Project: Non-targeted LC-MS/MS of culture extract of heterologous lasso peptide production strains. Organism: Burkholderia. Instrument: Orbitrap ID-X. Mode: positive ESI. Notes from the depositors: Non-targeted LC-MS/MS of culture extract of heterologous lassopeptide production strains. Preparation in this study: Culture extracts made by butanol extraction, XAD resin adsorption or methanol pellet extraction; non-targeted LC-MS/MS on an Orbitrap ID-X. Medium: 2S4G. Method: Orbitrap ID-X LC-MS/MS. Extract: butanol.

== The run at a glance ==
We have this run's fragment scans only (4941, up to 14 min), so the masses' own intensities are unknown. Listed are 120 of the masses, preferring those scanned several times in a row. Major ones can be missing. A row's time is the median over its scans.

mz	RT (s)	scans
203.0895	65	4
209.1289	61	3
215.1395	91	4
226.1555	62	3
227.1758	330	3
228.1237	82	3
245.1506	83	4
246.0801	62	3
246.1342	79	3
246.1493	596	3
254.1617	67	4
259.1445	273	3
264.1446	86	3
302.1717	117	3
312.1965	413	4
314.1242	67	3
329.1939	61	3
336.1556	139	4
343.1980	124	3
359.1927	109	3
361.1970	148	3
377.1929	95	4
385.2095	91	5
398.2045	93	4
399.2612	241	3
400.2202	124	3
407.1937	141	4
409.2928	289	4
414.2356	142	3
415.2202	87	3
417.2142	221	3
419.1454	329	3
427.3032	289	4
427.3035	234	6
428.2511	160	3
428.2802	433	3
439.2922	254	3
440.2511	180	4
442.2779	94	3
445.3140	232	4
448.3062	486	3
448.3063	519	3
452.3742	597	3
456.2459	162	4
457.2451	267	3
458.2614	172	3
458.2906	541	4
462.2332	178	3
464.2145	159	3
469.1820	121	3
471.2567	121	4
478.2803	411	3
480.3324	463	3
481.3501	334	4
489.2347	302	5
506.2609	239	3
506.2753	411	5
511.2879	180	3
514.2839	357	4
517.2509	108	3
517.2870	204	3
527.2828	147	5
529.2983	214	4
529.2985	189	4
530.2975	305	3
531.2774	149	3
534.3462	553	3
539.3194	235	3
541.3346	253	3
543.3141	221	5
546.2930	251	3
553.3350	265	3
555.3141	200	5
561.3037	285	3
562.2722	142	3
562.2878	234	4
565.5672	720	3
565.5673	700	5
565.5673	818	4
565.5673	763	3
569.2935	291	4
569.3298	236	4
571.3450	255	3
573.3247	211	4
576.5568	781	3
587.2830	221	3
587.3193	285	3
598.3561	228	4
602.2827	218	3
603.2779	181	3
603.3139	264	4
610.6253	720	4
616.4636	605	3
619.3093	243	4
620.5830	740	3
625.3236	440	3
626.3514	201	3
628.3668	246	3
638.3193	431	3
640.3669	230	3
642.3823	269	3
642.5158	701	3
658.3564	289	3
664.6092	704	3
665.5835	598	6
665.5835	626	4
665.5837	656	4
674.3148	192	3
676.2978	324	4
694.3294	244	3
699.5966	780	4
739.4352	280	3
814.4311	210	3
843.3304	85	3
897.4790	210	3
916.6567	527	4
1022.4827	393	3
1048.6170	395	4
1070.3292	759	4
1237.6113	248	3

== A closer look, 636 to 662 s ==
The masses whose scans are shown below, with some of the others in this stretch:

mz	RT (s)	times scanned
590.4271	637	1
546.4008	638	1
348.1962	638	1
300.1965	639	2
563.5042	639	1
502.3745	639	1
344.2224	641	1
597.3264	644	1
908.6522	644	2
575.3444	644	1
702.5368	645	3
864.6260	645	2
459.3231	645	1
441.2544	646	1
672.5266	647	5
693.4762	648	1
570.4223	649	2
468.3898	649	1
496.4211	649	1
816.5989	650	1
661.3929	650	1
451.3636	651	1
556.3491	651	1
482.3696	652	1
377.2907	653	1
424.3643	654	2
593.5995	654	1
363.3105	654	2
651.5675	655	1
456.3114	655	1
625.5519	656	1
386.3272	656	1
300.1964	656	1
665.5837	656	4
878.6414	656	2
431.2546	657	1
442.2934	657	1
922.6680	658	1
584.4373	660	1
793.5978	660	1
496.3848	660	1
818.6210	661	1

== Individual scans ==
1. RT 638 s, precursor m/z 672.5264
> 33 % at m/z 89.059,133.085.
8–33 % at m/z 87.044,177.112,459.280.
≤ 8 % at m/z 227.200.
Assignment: Likely formula C34H70O11 ([M+NH4]+, ion C34H74NO11+). (p = 0.93).
Assigned peaks: 87.044: C4H7O2+; 89.059: C4H9O2+; 133.085: C6H13O3+; 177.112: C8H17O4+; 227.200: C14H27O2+; 459.280: C20H43O11+
Candidates for C34H70O11 [M+NH4]+, with the chance of each: CCCCCCCCCCCCCCOCCOCCOCCOCCOCCOCCOCCOCCOCCOCCO: 28%; CCCCCCCCCCCCC(C)OCCOCCOCCOCCOCCOCCOCCOCCOCCOCCO (in silico): 5%; other: 67%

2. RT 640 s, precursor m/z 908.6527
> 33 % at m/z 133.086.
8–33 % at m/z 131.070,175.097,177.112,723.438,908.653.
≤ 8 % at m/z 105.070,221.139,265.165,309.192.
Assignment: Ion formula probably C44H94NO17+. (p = 0.69).
Assigned peaks: 105.070: C8H9+; 131.070: C6H11O3+; 133.086: C6H13O3+; 175.097: C8H15O4+; 177.112: C8H17O4+; 221.139: C10H21O5+; 265.165: C12H25O6+; 309.192: C14H29O7+; 723.438: C32H67O17+; 908.653: precursor
Candidates for C44H90O17 [M+NH4]+, with the chance of each: CCCCCCCCCCCCOCCOCCOCCOCCOCCOCCOCCOCCOCCOCCOCCOCCOCCOCCOCCOCCO: 49%; other: 51%

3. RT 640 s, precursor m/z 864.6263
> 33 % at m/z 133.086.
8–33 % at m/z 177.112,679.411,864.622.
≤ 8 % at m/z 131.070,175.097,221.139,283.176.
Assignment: Likely formula C42H86O16 ([M+NH4]+, ion C42H90NO16+). (p = 0.80).
Assigned peaks: 131.070: C6H11O3+; 133.086: C6H13O3+; 175.097: C8H15O4+; 177.112: C8H17O4+; 221.139: C10H21O5+; 283.176: C12H27O7+; 679.411: C30H63O16+; 864.622: precursor
Candidates for C42H86O16 [M+NH4]+, with the chance of each: CCCCCCCCCCCCOCCOCCOCCOCCOCCOCCOCCOCCOCCOCCOCCOCCOCCOCCOCCO: 50%; other: 50%

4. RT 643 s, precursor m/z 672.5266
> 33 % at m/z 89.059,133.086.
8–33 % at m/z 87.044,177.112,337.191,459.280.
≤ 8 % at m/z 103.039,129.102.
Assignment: Likely formula C34H70O11 ([M+NH4]+, ion C34H74NO11+). (p = 0.92).
Assigned peaks: 87.044: C4H7O2+; 89.059: C4H9O2+; 103.039: C4H7O3+; 133.086: C6H13O3+; 177.112: C8H17O4+; 459.280: C20H43O11+
Candidates for C34H70O11 [M+NH4]+, with the chance of each: CCCCCCCCCCCCCCOCCOCCOCCOCCOCCOCCOCCOCCOCCOCCO: 28%; CCCCCCCCCCCCC(C)OCCOCCOCCOCCOCCOCCOCCOCCOCCOCCO (in silico): 5%; other: 67%

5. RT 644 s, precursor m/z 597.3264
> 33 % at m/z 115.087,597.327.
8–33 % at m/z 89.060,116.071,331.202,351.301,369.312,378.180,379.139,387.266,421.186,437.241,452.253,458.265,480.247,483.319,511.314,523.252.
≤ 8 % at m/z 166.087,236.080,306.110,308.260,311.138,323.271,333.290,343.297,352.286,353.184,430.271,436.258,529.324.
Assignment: Fragments with one fitting formula: 116.071 C5H10NO2+, 115.087 C5H11N2O+, 89.060 C4H9O2+.

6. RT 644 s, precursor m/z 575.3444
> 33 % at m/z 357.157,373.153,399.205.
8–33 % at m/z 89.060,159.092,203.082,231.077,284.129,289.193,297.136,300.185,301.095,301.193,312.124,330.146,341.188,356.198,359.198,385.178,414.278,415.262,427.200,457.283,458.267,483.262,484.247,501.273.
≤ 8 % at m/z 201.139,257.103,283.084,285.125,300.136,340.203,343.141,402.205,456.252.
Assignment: Fragments with one fitting formula: 159.092 C10H11N2+, 89.060 C4H9O2+.

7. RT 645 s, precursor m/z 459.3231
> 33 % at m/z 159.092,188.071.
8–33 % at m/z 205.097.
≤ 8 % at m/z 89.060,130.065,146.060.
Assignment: Likely formula C27H42N2O4 ([M+H]+, ion C27H43N2O4+). (p = 0.98).
Assigned peaks: 130.065: C9H8N+; 146.060: C9H8NO+; 159.092: C10H11N2+; 188.071: C11H10NO2+; 205.097: C11H13N2O2+

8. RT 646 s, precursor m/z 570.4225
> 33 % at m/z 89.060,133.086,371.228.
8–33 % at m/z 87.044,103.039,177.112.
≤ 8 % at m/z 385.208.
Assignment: Likely formula C28H56O10 ([M+NH4]+, ion C28H60NO10+). A better scan would help confirm this. (p = 0.89).
Assigned peaks: 87.044: C4H7O2+; 89.060: C4H9O2+; 103.039: C4H7O3+; 133.086: C6H13O3+; 177.112: C8H17O4+; 371.228: C16H35O9+; 385.208: C16H33O10+
Candidates for C28H56O10 [M+NH4]+, with the chance of each: CCCCCCCCCCCCOC(=O)COCCOCCOCCOCCOCCOCCOCCO (in silico): 9%; CCCCCCCCCCCCOCCOCCOCCOCCOCCOCCOCCOCC(=O)O: 4%; other: 87%

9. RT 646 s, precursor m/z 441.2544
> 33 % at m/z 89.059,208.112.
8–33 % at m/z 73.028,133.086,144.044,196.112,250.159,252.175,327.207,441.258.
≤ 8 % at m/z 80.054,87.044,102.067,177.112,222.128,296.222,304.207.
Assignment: Ion formula probably C29H33N2O2+. (p = 0.78).
Assigned peaks: 73.028: C3H5O2+; 87.044: C4H7O2+; 144.044: C9H6NO+; 196.112: C14H14N+; 208.112: C15H14N+; 222.128: C16H16N+; 250.159: C18H20N+; 252.175: C18H22N+; 304.207: C22H26N+; 327.207: C20H27N2O2+; 441.258: precursor

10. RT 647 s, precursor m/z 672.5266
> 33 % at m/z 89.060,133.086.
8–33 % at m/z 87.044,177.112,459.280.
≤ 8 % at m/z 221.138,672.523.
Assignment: Likely formula C34H70O11 ([M+NH4]+, ion C34H74NO11+). (p = 0.93). Likely class: Organooxygen compounds.
Assigned peaks: 87.044: C4H7O2+; 89.060: C4H9O2+; 133.086: C6H13O3+; 177.112: C8H17O4+; 221.138: C10H21O5+; 459.280: C20H43O11+; 672.523: precursor
Candidates for C34H70O11 [M+NH4]+, with the chance of each: CCCCCCCCCCCCCCOCCOCCOCCOCCOCCOCCOCCOCCOCCOCCO: 28%; CCCCCCCCCCCCC(C)OCCOCCOCCOCCOCCOCCOCCOCCOCCOCCO (in silico): 5%; other: 67%

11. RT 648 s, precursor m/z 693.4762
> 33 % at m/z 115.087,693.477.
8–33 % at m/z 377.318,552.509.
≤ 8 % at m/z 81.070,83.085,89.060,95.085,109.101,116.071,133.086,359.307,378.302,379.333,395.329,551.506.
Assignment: Ion formula C34H70NaO12+; adduct and structure open. This ion alone may not settle the call.

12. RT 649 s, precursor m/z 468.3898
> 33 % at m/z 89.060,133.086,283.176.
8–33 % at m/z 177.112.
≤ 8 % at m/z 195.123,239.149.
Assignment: Likely formula C24H50O7 ([M+NH4]+, ion C24H54NO7+). (p = 0.84).
Assigned peaks: 195.123: C8H19O5+; 239.149: C10H23O6+; 283.176: C12H27O7+
Candidates for C24H50O7 [M+NH4]+, with the chance of each: Hexaethylene glycol monododecyl ether, CCCCCCCCCCCCOCCOCCOCCOCCOCCOCCO: 38%; CCCCCCCCCCC(C)OCCOCCOCCOCCOCCOCCO (in silico): 5%; other: 57%

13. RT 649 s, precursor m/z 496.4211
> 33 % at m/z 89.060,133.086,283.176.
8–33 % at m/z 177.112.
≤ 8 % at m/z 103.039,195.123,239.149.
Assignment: Likely formula C26H54O7 ([M+NH4]+, ion C26H58NO7+). (p = 0.92).
Assigned peaks: 103.039: C4H7O3+; 195.123: C8H19O5+; 239.149: C10H23O6+; 283.176: C12H27O7+

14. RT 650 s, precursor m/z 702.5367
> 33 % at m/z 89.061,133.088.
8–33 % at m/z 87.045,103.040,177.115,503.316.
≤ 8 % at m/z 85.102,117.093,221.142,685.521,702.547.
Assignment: Ion formula probably C35H76NO12+.

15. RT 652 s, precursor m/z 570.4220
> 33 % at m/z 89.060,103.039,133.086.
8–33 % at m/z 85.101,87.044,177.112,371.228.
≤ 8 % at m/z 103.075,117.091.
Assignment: Likely formula C28H56O10 ([M+NH4]+, ion C28H60NO10+). (p = 0.95).
Assigned peaks: 85.101: C6H13+; 87.044: C4H7O2+; 89.060: C4H9O2+; 103.039: C4H7O3+; 103.075: C5H11O2+; 117.091: C6H13O2+; 133.086: C6H13O3+; 177.112: C8H17O4+; 371.228: C16H35O9+
Candidates for C28H56O10 [M+NH4]+, with the chance of each: CCCCCCCCCCCCOC(=O)COCCOCCOCCOCCOCCOCCOCCO (in silico): 12%; CCCCCCCCCCCCOCCOCCOCCOCCOCCOCCOCCOCC(=O)O: 5%; other: 83%

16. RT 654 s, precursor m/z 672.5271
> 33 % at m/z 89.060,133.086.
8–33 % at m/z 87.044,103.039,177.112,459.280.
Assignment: Likely formula C34H70O11 ([M+NH4]+, ion C34H74NO11+). (p = 0.93).
Assigned peaks: 87.044: C4H7O2+; 89.060: C4H9O2+; 103.039: C4H7O3+; 133.086: C6H13O3+; 177.112: C8H17O4+; 459.280: C20H43O11+
Candidates for C34H70O11 [M+NH4]+, with the chance of each: CCCCCCCCCCCCCCOCCOCCOCCOCCOCCOCCOCCOCCOCCOCCO: 28%; CCCCCCCCCCCCC(C)OCCOCCOCCOCCOCCOCCOCCOCCOCCOCCO (in silico): 5%; other: 67%

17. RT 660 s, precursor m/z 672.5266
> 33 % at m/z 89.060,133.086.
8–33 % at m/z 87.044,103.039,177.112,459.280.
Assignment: Likely formula C34H70O11 ([M+NH4]+, ion C34H74NO11+). (p = 0.93). Likely class: Organooxygen compounds.
Assigned peaks: 87.044: C4H7O2+; 89.060: C4H9O2+; 103.039: C4H7O3+; 133.086: C6H13O3+; 177.112: C8H17O4+; 459.280: C20H43O11+
Candidates for C34H70O11 [M+NH4]+, with the chance of each: CCCCCCCCCCCCCCOCCOCCOCCOCCOCCOCCOCCOCCOCCOCCO: 28%; CCCCCCCCCCCCC(C)OCCOCCOCCOCCOCCOCCOCCOCCOCCOCCO (in silico): 5%; other: 67%

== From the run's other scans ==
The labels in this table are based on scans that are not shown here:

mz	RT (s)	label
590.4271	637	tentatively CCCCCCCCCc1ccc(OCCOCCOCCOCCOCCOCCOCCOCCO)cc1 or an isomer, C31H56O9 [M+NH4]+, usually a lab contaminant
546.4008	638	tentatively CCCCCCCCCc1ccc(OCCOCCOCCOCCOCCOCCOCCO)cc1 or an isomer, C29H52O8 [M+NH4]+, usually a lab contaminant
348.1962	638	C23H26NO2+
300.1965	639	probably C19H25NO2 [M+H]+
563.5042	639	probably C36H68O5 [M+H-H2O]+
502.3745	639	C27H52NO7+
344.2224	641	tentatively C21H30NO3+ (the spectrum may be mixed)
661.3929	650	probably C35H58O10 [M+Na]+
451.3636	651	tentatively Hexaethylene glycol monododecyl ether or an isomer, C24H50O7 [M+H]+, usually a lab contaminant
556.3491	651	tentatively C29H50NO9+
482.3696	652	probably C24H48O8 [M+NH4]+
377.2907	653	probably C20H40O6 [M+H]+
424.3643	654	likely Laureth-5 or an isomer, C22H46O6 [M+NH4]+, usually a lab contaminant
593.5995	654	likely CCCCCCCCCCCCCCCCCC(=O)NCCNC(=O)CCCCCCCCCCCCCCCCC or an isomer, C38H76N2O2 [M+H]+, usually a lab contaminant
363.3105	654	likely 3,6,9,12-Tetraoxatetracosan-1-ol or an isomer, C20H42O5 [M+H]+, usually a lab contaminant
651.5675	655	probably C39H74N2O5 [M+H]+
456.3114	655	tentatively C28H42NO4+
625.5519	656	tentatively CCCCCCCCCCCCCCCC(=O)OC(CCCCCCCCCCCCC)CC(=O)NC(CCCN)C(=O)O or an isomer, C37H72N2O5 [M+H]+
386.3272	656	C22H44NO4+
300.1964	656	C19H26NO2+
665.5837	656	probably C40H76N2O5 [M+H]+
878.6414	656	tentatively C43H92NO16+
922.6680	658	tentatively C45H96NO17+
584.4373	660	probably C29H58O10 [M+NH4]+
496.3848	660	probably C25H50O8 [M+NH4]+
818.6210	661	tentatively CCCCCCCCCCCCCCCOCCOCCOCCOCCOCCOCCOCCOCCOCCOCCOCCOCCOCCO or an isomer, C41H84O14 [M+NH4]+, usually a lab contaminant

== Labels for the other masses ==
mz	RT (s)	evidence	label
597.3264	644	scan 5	unknown
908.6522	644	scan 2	tentatively C44H94NO17+
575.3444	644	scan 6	unknown
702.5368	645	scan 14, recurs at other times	tentatively C35H76NO12+ (perhaps background, or a peak's tail)
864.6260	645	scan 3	probably C42H86O16 [M+NH4]+
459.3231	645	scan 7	probably C27H42N2O4 [M+H]+
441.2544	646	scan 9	tentatively C29H33N2O2+
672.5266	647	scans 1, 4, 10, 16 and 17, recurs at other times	probably C34H70O11 [M+NH4]+ (perhaps background, or a peak's tail)
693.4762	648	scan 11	probably C34H70NaO12+
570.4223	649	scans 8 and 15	probably C28H56O10 [M+NH4]+
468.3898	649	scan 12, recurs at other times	probably C24H50O7 [M+NH4]+ (perhaps background, or a peak's tail)
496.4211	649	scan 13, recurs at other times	probably C26H54O7 [M+NH4]+ (perhaps background, or a peak's tail)
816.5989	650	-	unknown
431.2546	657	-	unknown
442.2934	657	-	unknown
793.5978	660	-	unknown